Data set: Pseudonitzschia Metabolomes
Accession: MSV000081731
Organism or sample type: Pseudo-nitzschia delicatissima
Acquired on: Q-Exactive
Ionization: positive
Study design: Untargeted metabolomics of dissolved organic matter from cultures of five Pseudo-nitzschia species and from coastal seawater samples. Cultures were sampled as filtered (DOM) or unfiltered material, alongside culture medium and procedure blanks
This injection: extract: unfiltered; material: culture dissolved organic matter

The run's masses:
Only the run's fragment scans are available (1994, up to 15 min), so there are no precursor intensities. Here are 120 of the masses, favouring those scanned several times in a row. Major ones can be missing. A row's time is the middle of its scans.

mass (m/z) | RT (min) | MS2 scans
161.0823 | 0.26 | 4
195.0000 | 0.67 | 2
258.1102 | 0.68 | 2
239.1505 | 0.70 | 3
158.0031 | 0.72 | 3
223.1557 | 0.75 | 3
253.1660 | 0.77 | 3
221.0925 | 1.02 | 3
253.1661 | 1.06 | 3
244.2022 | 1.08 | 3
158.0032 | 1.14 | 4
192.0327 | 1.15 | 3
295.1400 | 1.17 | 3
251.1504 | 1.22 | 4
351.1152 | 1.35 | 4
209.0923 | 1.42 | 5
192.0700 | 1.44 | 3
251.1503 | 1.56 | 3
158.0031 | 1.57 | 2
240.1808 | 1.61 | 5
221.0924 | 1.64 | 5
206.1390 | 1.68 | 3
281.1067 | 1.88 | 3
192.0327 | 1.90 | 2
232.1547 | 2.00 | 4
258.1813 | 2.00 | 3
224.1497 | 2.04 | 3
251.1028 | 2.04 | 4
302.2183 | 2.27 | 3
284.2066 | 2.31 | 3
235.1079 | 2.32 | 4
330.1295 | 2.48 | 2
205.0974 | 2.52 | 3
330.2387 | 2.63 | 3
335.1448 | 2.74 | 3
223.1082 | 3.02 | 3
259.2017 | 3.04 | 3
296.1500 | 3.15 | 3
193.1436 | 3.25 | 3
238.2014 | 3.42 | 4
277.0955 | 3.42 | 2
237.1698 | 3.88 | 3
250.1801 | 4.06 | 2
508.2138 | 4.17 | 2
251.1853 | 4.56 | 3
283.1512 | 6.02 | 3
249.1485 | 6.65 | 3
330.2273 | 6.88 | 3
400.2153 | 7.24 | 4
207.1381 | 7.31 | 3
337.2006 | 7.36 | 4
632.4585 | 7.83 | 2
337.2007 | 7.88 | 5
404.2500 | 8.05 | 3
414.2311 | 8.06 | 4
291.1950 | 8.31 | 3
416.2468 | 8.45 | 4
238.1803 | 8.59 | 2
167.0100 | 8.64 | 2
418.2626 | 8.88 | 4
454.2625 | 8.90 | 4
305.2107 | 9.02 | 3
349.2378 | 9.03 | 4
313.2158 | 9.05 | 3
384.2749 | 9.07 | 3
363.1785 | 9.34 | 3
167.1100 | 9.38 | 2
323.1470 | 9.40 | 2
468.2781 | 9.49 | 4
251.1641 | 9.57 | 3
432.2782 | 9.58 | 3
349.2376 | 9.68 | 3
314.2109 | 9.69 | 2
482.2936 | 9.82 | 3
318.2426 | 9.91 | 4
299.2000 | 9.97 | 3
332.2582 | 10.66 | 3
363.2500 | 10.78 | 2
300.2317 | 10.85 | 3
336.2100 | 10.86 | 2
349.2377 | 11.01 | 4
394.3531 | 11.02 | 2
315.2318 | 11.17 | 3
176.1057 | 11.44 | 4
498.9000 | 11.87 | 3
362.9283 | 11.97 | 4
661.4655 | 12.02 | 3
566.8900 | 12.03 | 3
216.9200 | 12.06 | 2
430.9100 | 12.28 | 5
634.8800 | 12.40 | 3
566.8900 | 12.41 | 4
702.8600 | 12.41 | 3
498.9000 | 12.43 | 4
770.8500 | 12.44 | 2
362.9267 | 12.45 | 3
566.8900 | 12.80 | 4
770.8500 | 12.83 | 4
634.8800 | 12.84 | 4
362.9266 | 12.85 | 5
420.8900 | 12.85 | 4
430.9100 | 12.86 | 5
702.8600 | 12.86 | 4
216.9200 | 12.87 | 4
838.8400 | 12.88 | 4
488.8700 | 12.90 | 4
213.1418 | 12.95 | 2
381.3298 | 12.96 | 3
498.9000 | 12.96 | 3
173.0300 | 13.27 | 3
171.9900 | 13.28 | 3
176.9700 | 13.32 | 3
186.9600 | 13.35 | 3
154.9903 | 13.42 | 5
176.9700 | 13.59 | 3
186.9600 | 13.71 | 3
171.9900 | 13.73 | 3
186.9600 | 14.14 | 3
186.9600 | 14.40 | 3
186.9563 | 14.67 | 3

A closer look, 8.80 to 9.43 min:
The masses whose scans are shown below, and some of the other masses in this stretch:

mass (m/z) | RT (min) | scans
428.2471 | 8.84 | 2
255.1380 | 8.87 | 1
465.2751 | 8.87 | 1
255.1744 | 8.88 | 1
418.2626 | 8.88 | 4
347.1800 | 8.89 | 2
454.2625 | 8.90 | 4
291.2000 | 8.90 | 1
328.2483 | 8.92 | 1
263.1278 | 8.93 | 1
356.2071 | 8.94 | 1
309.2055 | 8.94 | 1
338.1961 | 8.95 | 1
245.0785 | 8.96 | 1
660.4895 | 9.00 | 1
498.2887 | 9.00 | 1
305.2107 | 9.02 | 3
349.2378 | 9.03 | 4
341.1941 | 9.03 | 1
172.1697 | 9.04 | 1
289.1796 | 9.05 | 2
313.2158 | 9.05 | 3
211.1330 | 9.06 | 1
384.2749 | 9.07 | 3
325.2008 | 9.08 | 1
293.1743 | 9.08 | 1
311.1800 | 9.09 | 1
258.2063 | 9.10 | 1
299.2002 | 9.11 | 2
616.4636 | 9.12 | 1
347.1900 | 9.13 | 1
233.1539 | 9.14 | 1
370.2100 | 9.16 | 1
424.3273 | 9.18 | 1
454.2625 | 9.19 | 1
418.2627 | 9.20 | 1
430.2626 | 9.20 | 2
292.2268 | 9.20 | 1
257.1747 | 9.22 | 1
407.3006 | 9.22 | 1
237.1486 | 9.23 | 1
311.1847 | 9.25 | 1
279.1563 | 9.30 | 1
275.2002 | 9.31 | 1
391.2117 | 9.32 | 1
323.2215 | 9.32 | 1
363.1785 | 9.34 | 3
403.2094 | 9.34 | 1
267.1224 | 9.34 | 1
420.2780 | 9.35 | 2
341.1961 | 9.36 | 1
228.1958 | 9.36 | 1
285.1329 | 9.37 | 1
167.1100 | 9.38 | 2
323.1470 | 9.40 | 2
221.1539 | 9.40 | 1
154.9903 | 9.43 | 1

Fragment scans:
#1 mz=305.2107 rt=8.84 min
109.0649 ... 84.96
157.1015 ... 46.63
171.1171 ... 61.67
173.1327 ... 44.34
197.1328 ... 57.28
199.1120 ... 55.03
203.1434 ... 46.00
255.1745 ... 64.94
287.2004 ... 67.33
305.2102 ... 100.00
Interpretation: Ion formula C19H29O3+; adduct and structure open. Confidence 1.00.
Fragment ions: 305.2102 C19H29O3+ precursor | 287.2004 C19H27O2+ loss of H2O | 255.1745 C18H23O+ | 203.1434 C14H19O+ | 173.1327 C13H17+ | 171.1171 C13H15+ | 157.1015 C12H13+ | 109.0649 C7H9O+

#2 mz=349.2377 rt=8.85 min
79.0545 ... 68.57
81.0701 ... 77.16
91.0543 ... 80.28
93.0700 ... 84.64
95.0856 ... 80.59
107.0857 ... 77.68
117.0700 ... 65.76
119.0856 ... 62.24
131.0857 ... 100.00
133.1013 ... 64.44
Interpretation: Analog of 7-hydroxy-1,4a-dimethyl-9-oxo-7-propan-2-yl-2,3,4,4b,5,6,10,10a-octahydrophenanthrene-1-carboxylic acid (CC(C)C1(O)C=C2C(=O)CC3C(C)(C(=O)O)CCCC3(C)C2CC1); mass difference +14.0157, +CH2. Likely C21H32O4, observed as [M+H]+. Most simply one more CH2 (methylated form or homolog), position undetermined. The formula is firmer than the structure.
Fragment ions: 133.1013 C10H13+ | 131.0857 C10H11+ | 119.0856 C9H11+ | 117.0700 C9H9+ | 107.0857 C8H11+ | 95.0856 C7H11+ | 93.0700 C7H9+ | 91.0543 C7H7+ | 81.0701 C6H9+ | 79.0545 C6H7+

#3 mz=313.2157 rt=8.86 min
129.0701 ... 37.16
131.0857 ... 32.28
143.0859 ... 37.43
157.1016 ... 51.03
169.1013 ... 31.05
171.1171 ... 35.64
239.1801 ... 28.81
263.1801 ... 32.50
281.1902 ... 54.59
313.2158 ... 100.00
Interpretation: Ion formula C21H29O2+; adduct and structure open. Confidence 1.00.
Fragment ions: 313.2158 C21H29O2+ precursor | 281.1902 C20H25O+ loss of CH4O | 263.1801 C20H23+ | 239.1801 C18H23+ loss of C3H6O2 | 171.1171 C13H15+ | 169.1013 C13H13+ | 157.1016 C12H13+ | 143.0859 C11H11+ | 131.0857 C10H11+ | 129.0701 C10H9+

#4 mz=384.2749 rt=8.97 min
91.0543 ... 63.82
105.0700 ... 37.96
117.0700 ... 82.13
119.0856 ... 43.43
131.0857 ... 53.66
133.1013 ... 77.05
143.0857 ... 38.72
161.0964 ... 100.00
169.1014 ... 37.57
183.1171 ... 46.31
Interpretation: C21H38NO5+; most likely C21H34O5 as [M+NH4]+. No structure assigned. Confidence 0.98.
Fragment ions: 183.1171 C14H15+ | 169.1014 C13H13+ | 161.0964 C11H13O+ | 143.0857 C11H11+ | 133.1013 C10H13+ | 131.0857 C10H11+ | 119.0856 C9H11+ | 117.0700 C9H9+ | 105.0700 C8H9+ | 91.0543 C7H7+

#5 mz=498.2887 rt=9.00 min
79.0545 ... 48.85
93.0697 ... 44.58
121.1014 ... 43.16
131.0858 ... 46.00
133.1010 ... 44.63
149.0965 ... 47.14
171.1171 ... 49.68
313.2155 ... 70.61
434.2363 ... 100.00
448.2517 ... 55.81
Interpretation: Tentative composition C26H44NO6S+. Confidence 0.84.
Fragment ions: 448.2517 C25H38NO4S+ | 434.2363 C24H36NO4S+ | 313.2155 C21H29O2+ | 171.1171 C13H15+ | 149.0965 C10H13O+ | 133.1010 C10H13+ | 131.0858 C10H11+ | 121.1014 C9H13+ | 93.0697 C7H9+ | 79.0545 C6H7+

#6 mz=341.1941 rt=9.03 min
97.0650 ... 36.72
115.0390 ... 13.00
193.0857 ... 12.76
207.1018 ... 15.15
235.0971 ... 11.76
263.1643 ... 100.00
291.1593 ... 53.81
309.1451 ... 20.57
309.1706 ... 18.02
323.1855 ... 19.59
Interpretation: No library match. No formula scored well. Small ions: 115.0390 C5H7O3+, 97.0650 C6H9O+.

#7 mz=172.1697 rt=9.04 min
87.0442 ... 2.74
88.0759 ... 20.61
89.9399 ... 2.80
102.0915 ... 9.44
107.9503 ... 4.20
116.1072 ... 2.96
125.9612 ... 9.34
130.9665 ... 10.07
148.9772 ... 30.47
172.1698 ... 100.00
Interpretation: C10H22NO+; most likely C10H21NO as [M+H]+. No structure assigned.

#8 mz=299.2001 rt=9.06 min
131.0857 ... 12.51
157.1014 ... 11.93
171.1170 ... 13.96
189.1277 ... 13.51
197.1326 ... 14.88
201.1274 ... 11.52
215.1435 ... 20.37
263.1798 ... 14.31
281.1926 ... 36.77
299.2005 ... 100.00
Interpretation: Ion formula C20H27O2+; adduct and structure open. Confidence 1.00.
Fragment ions: 299.2005 C20H27O2+ precursor | 263.1798 C20H23+ loss of 2 H2O | 215.1435 C15H19O+ loss of C5H8O | 201.1274 C14H17O+ loss of C6H10O | 197.1326 C15H17+ | 189.1277 C13H17O+ | 171.1170 C13H15+ | 157.1014 C12H13+ | 131.0857 C10H11+

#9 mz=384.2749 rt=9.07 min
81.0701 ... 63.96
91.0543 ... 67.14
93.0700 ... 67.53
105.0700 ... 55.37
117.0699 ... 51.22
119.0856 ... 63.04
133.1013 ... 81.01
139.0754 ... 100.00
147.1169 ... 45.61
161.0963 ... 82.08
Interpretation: A weak lead: FA 20:4;O3 methyl ester, C21H34O5, [M+NH4]+. Confidence 0.51.
Fragment ions: 161.0963 C11H13O+ | 147.1169 C11H15+ | 139.0754 C8H11O2+ | 133.1013 C10H13+ | 119.0856 C9H11+ | 117.0699 C9H9+ | 105.0700 C8H9+ | 93.0700 C7H9+ | 91.0543 C7H7+ | 81.0701 C6H9+

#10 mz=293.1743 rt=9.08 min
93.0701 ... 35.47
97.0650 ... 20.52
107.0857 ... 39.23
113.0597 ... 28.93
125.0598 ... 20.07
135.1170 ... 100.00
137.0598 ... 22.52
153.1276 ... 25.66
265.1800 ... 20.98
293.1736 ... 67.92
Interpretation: Ion formula C17H25O4+; adduct and structure open. Confidence 1.00.
Fragment ions: 293.1736 C17H25O4+ precursor | 265.1800 C16H25O3+ loss of CO | 153.1276 C10H17O+ | 137.0598 C8H9O2+ | 135.1170 C10H15+ | 125.0598 C7H9O2+ | 113.0597 C6H9O2+ | 107.0857 C8H11+ | 97.0650 C6H9O+ | 93.0701 C7H9+

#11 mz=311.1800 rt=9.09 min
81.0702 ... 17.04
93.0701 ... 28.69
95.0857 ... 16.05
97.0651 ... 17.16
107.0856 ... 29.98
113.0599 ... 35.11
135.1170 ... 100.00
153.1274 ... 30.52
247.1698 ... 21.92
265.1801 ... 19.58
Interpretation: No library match. No formula scored well. Small ions: 153.1274 C10H17O+, 135.1170 C10H15+, 113.0599 C6H9O2+, 107.0856 C8H11+, 97.0651 C6H9O+, 95.0857 C7H11+, 93.0701 C7H9+, 81.0702 C6H9+.

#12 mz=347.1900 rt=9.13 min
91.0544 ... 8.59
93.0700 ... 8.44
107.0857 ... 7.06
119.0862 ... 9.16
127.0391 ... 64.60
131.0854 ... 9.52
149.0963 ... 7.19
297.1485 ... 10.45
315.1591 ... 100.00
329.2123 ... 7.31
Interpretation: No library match. No formula scored well. Small ions: 149.0963 C10H13O+, 131.0854 C10H11+, 127.0391 C6H7O3+, 119.0862 C9H11+, 107.0857 C8H11+, 93.0700 C7H9+, 91.0544 C7H7+.

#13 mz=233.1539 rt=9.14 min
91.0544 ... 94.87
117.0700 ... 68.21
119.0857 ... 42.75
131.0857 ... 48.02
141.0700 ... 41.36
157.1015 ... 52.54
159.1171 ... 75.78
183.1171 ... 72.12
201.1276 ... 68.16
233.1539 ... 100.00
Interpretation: Ion formula C15H21O2+; adduct and structure open. Confidence 1.00.
Fragment ions: 233.1539 C15H21O2+ precursor | 201.1276 C14H17O+ loss of CH4O | 183.1171 C14H15+ | 159.1171 C12H15+ loss of C3H6O2 | 157.1015 C12H13+ loss of C3H8O2 | 131.0857 C10H11+ | 119.0857 C9H11+ | 117.0700 C9H9+ | 91.0544 C7H7+

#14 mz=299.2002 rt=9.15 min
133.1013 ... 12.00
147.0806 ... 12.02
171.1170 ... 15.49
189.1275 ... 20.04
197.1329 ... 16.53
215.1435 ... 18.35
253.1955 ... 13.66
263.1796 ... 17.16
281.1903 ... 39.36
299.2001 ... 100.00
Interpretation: Ion formula C20H27O2+; adduct and structure open. Confidence 1.00.
Fragment ions: 299.2001 C20H27O2+ precursor | 281.1903 C20H25O+ loss of H2O | 263.1796 C20H23+ loss of 2 H2O | 253.1955 C19H25+ loss of CH2O2 | 215.1435 C15H19O+ loss of C5H8O | 197.1329 C15H17+ | 189.1275 C13H17O+ | 171.1170 C13H15+ | 147.0806 C10H11O+ | 133.1013 C10H13+

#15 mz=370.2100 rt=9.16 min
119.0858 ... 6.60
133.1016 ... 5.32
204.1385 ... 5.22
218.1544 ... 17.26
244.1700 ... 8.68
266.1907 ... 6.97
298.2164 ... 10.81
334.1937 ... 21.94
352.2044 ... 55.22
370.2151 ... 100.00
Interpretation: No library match. No formula scored well. Small ions: 133.1016 C10H13+, 119.0858 C9H11+.

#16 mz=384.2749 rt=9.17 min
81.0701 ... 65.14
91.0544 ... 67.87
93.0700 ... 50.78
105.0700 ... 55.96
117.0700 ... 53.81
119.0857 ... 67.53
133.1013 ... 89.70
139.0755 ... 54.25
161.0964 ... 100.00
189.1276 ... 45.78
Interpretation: A weak lead: FA 20:4;O3 methyl ester, C21H34O5, [M+NH4]+. Confidence 0.51.
Fragment ions: 189.1276 C13H17O+ | 161.0964 C11H13O+ | 139.0755 C8H11O2+ | 133.1013 C10H13+ | 119.0857 C9H11+ | 117.0700 C9H9+ | 105.0700 C8H9+ | 93.0700 C7H9+ | 91.0544 C7H7+ | 81.0701 C6H9+

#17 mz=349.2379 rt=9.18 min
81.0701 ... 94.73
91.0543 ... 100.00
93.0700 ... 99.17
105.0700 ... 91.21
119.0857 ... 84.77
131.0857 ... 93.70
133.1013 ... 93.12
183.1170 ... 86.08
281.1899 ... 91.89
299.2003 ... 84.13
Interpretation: Elutes with scan 9, and the two masses fit one molecule, C21H34O5, as [M+NH4]+ there and [M+H-H2O]+ here. So this ion is probably C21H33O4+.
Fragment ions: 183.1170 C14H15+ | 133.1013 C10H13+ | 131.0857 C10H11+ | 119.0857 C9H11+ | 105.0700 C8H9+ | 93.0700 C7H9+ | 91.0543 C7H7+ | 81.0701 C6H9+

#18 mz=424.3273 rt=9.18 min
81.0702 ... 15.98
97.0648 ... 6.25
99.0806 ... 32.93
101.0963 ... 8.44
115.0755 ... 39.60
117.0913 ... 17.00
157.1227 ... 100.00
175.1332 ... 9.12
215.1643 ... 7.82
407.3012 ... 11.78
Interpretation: Tentatively C=CCOCC(C)OCC(C)OCC(C)OCC(C)OCC(C)OCC(C)O (C21H42O7, [M+NH4]+). Confidence 0.63. Likely class: Organooxygen compounds.
Candidates for C21H42O7 [M+NH4]+, with the chance of each: C=CCOCC(C)OCC(C)OCC(C)OCC(C)OCC(C)OCC(C)O, p=0.63 | none of these, p=0.37
Fragment ions: 407.3012 C21H43O7+ loss of NH3 | 215.1643 C12H23O3+ | 175.1332 C9H19O3+ | 157.1227 C9H17O2+ | 117.0913 C6H13O2+ | 115.0755 C6H11O2+ | 101.0963 C6H13O+ | 99.0806 C6H11O+ | 97.0648 C6H9O+ | 81.0702 C6H9+

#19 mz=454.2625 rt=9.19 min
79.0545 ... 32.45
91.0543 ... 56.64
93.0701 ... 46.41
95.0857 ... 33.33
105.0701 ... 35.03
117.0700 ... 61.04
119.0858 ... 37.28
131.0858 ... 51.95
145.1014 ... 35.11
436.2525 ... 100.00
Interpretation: Ion formula C24H40NO5S+; adduct and structure open. Confidence 0.97.
Fragment ions: 436.2525 C24H38NO4S+ loss of H2O | 145.1014 C11H13+ | 131.0858 C10H11+ | 119.0858 C9H11+ | 117.0700 C9H9+ | 105.0701 C8H9+ | 95.0857 C7H11+ | 93.0701 C7H9+ | 91.0543 C7H7+ | 79.0545 C6H7+

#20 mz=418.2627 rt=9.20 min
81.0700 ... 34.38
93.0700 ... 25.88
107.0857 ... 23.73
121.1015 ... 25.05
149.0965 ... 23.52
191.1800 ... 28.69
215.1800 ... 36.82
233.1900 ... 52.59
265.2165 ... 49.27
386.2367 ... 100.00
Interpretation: C21H40NO5S+; most likely C21H39NO5S as [M+H]+. No structure assigned. Confidence 0.98.
Fragment ions: 386.2367 C20H36NO4S+ loss of CH4O | 265.2165 C17H29O2+ | 233.1900 C16H25O+ | 215.1800 C16H23+ | 191.1800 C14H23+ | 149.0965 C10H13O+ | 121.1015 C9H13+ | 107.0857 C8H11+ | 93.0700 C7H9+ | 81.0700 C6H9+

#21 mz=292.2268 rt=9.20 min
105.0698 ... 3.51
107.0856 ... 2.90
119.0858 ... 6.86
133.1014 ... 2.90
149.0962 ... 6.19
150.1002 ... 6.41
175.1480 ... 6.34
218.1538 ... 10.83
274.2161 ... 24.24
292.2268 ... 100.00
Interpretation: C18H30NO2+; most likely C18H29NO2 as [M+H]+. No structure assigned. Confidence 0.84.
Candidates for C18H29NO2 [M+H]+, with the chance of each: 2,4,6-Tri-tert-butylnitrobenzene, CC(C)(C)c1cc(C(C)(C)C)c([N+](=O)[O-])c(C(C)(C)C)c1, p=0.40 | CC1(C)CC(=NO)C2=C(C1)CC1(C)CC(C)(C)CC2(O)C1, p=0.07 | CC12CCC3C(CCC4NC(=O)CCC43C)C1CCC2O, p=0.06 | CC12CCC3C(CCC4CC(=NO)CC43C)C1CCC2O, p=0.05 | none of these, p=0.42
Fragment ions: 292.2268 C18H30NO2+ precursor | 274.2161 C18H28NO+ loss of H2O | 218.1538 C14H20NO+ loss of C4H10O | 175.1480 C13H19+ | 149.0962 C10H13O+ | 133.1014 C10H13+ | 119.0858 C9H11+ | 107.0856 C8H11+ | 105.0698 C8H9+

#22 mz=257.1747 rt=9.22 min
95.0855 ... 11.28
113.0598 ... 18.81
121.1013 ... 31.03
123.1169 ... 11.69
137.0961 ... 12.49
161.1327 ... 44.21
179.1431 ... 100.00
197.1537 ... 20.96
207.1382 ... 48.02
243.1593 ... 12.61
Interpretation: Ion formula C14H25O4+; adduct and structure open. Confidence 1.00.
Fragment ions: 243.1593 C13H23O4+ loss of CH2 | 207.1382 C13H19O2+ | 197.1537 C12H21O2+ loss of C2H4O2 | 179.1431 C12H19O+ loss of C2H6O3 | 161.1327 C12H17+ | 137.0961 C9H13O+ | 123.1169 C9H15+ | 121.1013 C9H13+ | 113.0598 C6H9O2+ | 95.0855 C7H11+

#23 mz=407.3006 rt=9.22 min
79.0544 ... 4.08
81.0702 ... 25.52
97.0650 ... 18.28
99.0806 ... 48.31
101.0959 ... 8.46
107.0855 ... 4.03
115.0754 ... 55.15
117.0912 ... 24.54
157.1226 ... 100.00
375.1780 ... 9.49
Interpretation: Appears at about the same time as scan 18, and together they fit one molecule, C21H42O7, as [M+NH4]+ there and [M+H]+ here. That would make the ion C21H43O7+.
Fragment ions: 157.1226 C9H17O2+ | 117.0912 C6H13O2+ | 115.0754 C6H11O2+ | 107.0855 C8H11+ | 101.0959 C6H13O+ | 99.0806 C6H11O+ | 97.0650 C6H9O+ | 81.0702 C6H9+ | 79.0544 C6H7+

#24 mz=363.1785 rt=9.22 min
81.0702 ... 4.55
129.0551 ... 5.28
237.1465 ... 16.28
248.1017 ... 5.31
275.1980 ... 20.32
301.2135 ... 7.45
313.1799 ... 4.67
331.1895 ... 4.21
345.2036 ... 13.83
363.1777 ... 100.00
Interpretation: Tentative composition C18H28NaO6+. Confidence 0.62.
Fragment ions: 363.1777 C18H28NaO6+ precursor | 275.1980 C16H28NaO2+ loss of C2O4 | 248.1017 C12H17NaO4+• | 237.1465 C12H22NaO3+ | 129.0551 C6H9O3+ | 81.0702 C6H9+

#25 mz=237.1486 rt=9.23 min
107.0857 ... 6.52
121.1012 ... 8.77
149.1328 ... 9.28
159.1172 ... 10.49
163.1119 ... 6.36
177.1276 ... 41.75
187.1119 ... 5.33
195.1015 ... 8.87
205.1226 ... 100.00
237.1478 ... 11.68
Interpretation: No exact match. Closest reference: Methyl jasmonate, CCC=CCC1C(=O)CCC1CC(=O)OC ([M+H]+ 225.1485), shifted by +12.0000 (+C). Ion C14H21O3+, neutral C14H20O3. The link is tentative.
Fragment ions: 237.1478 C14H21O3+ precursor | 205.1226 C13H17O2+ loss of CH4O | 187.1119 C13H15O+ | 177.1276 C12H17O+ loss of C2H4O2 | 163.1119 C11H15O+ loss of C3H6O2 | 159.1172 C12H15+ loss of C2H6O3 | 149.1328 C11H17+ loss of C3H4O3 | 121.1012 C9H13+ | 107.0857 C8H11+

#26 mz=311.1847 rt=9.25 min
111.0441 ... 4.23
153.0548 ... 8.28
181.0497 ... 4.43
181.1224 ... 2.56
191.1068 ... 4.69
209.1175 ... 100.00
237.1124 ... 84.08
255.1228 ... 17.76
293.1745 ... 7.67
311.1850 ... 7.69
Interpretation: C17H27O5+; most likely C17H26O5 as [M+H]+. No structure assigned. Confidence 0.83.
Fragment ions: 311.1850 C17H27O5+ precursor | 293.1745 C17H25O4+ loss of H2O | 255.1228 C13H19O5+ loss of C4H8 | 237.1124 C13H17O4+ loss of C4H10O | 209.1175 C12H17O3+ | 191.1068 C12H15O2+ | 181.0497 C9H9O4+ | 153.0548 C8H9O3+ | 111.0441 C6H7O2+

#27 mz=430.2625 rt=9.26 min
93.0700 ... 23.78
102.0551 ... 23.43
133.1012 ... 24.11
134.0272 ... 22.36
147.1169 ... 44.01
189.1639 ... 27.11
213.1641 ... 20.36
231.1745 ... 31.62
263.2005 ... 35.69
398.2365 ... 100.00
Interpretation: C22H40NO5S+; most likely C22H39NO5S as [M+H]+. No structure assigned. Confidence 0.92.
Fragment ions: 398.2365 C21H36NO4S+ loss of CH4O | 263.2005 C17H27O2+ | 231.1745 C16H23O+ | 213.1641 C16H21+ | 189.1639 C14H21+ | 147.1169 C11H15+ | 134.0272 C4H8NO2S+ | 133.1012 C10H13+ | 102.0551 C4H8NO2+ | 93.0700 C7H9+

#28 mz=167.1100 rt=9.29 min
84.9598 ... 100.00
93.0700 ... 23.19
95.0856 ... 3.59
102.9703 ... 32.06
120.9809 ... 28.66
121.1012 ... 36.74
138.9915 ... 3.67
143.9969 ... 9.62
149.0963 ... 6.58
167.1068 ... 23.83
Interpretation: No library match. No formula scored well.

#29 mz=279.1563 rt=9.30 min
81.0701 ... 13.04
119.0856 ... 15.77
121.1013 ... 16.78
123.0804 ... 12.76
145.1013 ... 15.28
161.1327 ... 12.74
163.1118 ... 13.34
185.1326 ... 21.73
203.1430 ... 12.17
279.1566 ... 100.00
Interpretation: C14H24NaO4+; most likely C14H24O4 as [M+Na]+. No structure assigned. This ion alone may not settle the call. Confidence 0.82.
Fragment ions: 279.1566 C14H24NaO4+ precursor | 203.1430 C14H19O+ | 185.1326 C14H17+ | 163.1118 C11H15O+ | 161.1327 C12H17+ | 145.1013 C11H13+ | 123.0804 C8H11O+ | 121.1013 C9H13+ | 119.0856 C9H11+ | 81.0701 C6H9+

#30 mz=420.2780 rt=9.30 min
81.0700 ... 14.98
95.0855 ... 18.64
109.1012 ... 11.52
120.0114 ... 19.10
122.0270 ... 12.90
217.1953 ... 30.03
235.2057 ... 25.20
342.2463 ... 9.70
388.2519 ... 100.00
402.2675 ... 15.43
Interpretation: C21H42NO5S+; most likely C21H41NO5S as [M+H]+. No structure assigned. Confidence 1.00. Likely class: Carboxylic acids and derivatives.
Fragment ions: 402.2675 C21H40NO4S+ loss of H2O | 388.2519 C20H38NO4S+ loss of CH4O | 342.2463 C19H36NO2S+ loss of C2H6O3 | 235.2057 C16H27O+ | 217.1953 C16H25+ | 122.0270 C3H8NO2S+ | 120.0114 C3H6NO2S+ | 109.1012 C8H13+ | 95.0855 C7H11+ | 81.0700 C6H9+

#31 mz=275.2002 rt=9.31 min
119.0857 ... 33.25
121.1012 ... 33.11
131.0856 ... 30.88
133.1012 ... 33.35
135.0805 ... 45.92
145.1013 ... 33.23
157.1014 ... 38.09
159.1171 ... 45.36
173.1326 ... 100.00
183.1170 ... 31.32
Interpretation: Ion formula C18H27O2+; adduct and structure open. Confidence 1.00. Likely class: Prenol lipids.
Fragment ions: 173.1326 C13H17+ | 159.1171 C12H15+ | 157.1014 C12H13+ | 145.1013 C11H13+ | 135.0805 C9H11O+ | 133.1012 C10H13+ | 131.0856 C10H11+ | 121.1012 C9H13+ | 119.0857 C9H11+

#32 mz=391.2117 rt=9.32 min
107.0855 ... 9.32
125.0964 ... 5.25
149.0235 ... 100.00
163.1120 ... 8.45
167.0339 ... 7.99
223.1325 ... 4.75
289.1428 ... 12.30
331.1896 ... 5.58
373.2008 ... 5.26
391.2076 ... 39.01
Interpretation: Ion formula C22H31O6+; adduct and structure open. Confidence 1.00.
Fragment ions: 391.2076 C22H31O6+ precursor | 373.2008 C22H29O5+ loss of H2O | 331.1896 C20H27O4+ loss of C2H4O2 | 289.1428 C17H21O4+ | 223.1325 C13H19O3+ | 167.0339 C8H7O4+ | 163.1120 C11H15O+ | 149.0235 C8H5O3+ | 125.0964 C8H13O+ | 107.0855 C8H11+

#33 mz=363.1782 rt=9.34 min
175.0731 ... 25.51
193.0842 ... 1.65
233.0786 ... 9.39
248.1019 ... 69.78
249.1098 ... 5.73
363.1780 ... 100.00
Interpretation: C18H28NaO6+; most likely C18H28O6 as [M+Na]+. No structure assigned. Confidence 0.77.
Fragment ions: 363.1780 C18H28NaO6+ precursor | 249.1098 C12H18NaO4+ | 248.1019 C12H17NaO4+• | 233.0786 C11H14NaO4+ | 175.0731 C9H12NaO2+

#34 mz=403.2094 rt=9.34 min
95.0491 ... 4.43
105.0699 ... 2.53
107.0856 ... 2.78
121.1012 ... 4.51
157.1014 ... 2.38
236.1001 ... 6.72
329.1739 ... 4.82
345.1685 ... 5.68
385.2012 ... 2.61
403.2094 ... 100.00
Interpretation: Tentative composition C21H32NaO6+. Confidence 0.81.
Fragment ions: 403.2094 C21H32NaO6+ precursor | 157.1014 C12H13+ | 121.1012 C9H13+ | 107.0856 C8H11+ | 105.0699 C8H9+ | 95.0491 C6H7O+

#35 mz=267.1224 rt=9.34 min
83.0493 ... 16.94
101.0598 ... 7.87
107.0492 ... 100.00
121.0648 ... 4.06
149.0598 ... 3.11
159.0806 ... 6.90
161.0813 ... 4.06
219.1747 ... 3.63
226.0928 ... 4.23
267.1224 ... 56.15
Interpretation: Ion formula C14H19O5+; adduct and structure open. Confidence 0.99.
Fragment ions: 267.1224 C14H19O5+ precursor | 161.0813 C7H13O4+ | 159.0806 C11H11O+ | 121.0648 C8H9O+ | 107.0492 C7H7O+ | 101.0598 C5H9O2+ | 83.0493 C5H7O+

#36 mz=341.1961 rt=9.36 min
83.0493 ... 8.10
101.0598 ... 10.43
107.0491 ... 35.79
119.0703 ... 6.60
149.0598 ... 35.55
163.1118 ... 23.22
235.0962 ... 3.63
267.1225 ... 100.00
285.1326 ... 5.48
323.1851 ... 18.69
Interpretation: Elutes with scan 33, and the two masses fit one molecule, C18H28O6, as [M+Na]+ there and [M+H]+ here. The ion is then C18H29O6+.
Fragment ions: 323.1851 C18H27O5+ loss of H2O | 285.1326 C14H21O6+ loss of C4H8 | 267.1225 C14H19O5+ loss of C4H10O | 163.1118 C11H15O+ | 149.0598 C9H9O2+ | 119.0703 C5H11O3+ | 107.0491 C7H7O+ | 101.0598 C5H9O2+ | 83.0493 C5H7O+

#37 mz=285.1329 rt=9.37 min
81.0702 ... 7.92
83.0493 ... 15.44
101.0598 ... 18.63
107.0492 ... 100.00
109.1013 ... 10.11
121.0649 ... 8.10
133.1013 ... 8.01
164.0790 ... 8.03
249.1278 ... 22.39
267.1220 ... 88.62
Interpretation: Tentative composition C14H21O6+. Confidence 0.60.
Fragment ions: 267.1220 C14H19O5+ loss of H2O | 133.1013 C10H13+ | 121.0649 C8H9O+ | 109.1013 C8H13+ | 107.0492 C7H7O+ | 101.0598 C5H9O2+ | 83.0493 C5H7O+ | 81.0702 C6H9+

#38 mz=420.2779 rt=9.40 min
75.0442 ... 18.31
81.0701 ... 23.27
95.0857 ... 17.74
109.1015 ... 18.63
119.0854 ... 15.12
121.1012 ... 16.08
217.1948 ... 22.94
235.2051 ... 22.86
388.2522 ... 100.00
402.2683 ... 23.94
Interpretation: C21H42NO5S+; most likely C21H41NO5S as [M+H]+. No structure assigned. Confidence 0.97. Likely class: Carboxylic acids and derivatives.
Fragment ions: 402.2683 C21H40NO4S+ loss of H2O | 388.2522 C20H38NO4S+ loss of CH4O | 235.2051 C16H27O+ | 217.1948 C16H25+ | 121.1012 C9H13+ | 119.0854 C9H11+ | 109.1015 C8H13+ | 95.0857 C7H11+ | 81.0701 C6H9+ | 75.0442 C3H7O2+

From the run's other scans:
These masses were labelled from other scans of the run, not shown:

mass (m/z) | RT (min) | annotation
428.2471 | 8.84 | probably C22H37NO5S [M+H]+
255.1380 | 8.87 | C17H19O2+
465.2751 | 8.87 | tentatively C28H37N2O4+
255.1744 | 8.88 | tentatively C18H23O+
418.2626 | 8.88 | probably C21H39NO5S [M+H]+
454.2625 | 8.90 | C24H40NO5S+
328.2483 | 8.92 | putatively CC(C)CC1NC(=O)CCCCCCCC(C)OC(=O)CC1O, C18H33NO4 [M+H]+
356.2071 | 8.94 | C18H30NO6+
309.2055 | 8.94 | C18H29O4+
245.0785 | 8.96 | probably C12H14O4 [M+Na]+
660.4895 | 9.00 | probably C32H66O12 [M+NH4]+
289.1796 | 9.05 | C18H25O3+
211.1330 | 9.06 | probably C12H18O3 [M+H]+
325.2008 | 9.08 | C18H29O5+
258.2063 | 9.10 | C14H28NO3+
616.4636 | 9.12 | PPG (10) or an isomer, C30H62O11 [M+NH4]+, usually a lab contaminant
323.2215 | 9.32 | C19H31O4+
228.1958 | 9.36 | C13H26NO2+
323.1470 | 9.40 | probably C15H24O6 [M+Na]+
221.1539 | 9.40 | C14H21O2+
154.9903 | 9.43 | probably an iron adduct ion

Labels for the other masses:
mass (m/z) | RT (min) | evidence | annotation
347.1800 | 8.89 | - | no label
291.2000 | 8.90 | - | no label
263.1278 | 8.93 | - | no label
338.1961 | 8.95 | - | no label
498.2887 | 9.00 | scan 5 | tentatively C26H44NO6S+
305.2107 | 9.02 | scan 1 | C19H29O3+
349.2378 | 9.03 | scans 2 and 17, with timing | probably [M+H-H2O]+ of the molecule that gives 384.2749 (tentatively FA 20:4;O3 methyl ester)
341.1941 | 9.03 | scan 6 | no label
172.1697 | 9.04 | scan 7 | probably C10H21NO [M+H]+
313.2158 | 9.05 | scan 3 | C21H29O2+
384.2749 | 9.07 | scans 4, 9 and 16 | tentatively FA 20:4;O3 methyl ester, C21H34O5 [M+NH4]+
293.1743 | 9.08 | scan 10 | C17H25O4+
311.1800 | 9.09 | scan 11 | no label
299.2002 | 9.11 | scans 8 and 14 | C20H27O2+
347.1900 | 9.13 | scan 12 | no label
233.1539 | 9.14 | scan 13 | C15H21O2+
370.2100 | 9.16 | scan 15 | no label
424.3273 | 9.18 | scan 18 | tentatively C=CCOCC(C)OCC(C)OCC(C)OCC(C)OCC(C)OCC(C)O, C21H42O7 [M+NH4]+, usually a lab contaminant
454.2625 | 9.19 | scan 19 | C24H40NO5S+
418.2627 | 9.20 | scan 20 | probably C21H39NO5S [M+H]+
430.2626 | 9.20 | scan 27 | probably C22H39NO5S [M+H]+
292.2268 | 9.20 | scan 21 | probably C18H29NO2 [M+H]+
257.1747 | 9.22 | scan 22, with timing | probably [M+H]+ of the molecule that gives 279.1563 (C14H24O4)
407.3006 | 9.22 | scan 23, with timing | probably [M+H]+ of the molecule that gives 424.3273 (tentatively C=CCOCC(C)OCC(C)OCC(C)OCC(C)OCC(C)OCC(C)O), usually a lab contaminant
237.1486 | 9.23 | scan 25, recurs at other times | probably C14H20O3 [M+H]+ (perhaps background, or a peak's tail)
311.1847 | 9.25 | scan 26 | probably C17H26O5 [M+H]+
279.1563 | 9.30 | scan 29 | probably C14H24O4 [M+Na]+
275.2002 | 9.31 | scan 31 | C18H27O2+
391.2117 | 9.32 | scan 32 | C22H31O6+
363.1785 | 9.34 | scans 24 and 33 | probably C18H28O6 [M+Na]+
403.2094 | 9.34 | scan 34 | tentatively C21H32NaO6+
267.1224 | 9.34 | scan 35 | C14H19O5+
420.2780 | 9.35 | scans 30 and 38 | probably C21H41NO5S [M+H]+
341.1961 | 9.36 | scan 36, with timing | probably [M+H]+ of the molecule that gives 363.1785 (C18H28O6)
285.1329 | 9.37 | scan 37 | tentatively C14H21O6+
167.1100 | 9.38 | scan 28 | no label

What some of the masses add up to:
- At 9.07 min, 2 masses probably come from one molecule, tentatively FA 20:4;O3 methyl ester (C21H34O5): 384.2749 [M+NH4]+ and 349.2378 [M+H-H2O]+.
- At 9.18 min, 2 masses probably come from one molecule, tentatively C=CCOCC(C)OCC(C)OCC(C)OCC(C)OCC(C)OCC(C)O (C21H42O7), usually a lab contaminant: 424.3273 [M+NH4]+ and 407.3006 [M+H]+.
- At 9.30 min, 2 masses probably come from one molecule, C14H24O4: 279.1563 [M+Na]+ and 257.1747 [M+H]+.
- At 9.34 min, 2 masses probably come from one molecule, C18H28O6: 363.1785 [M+Na]+ and 341.1961 [M+H]+.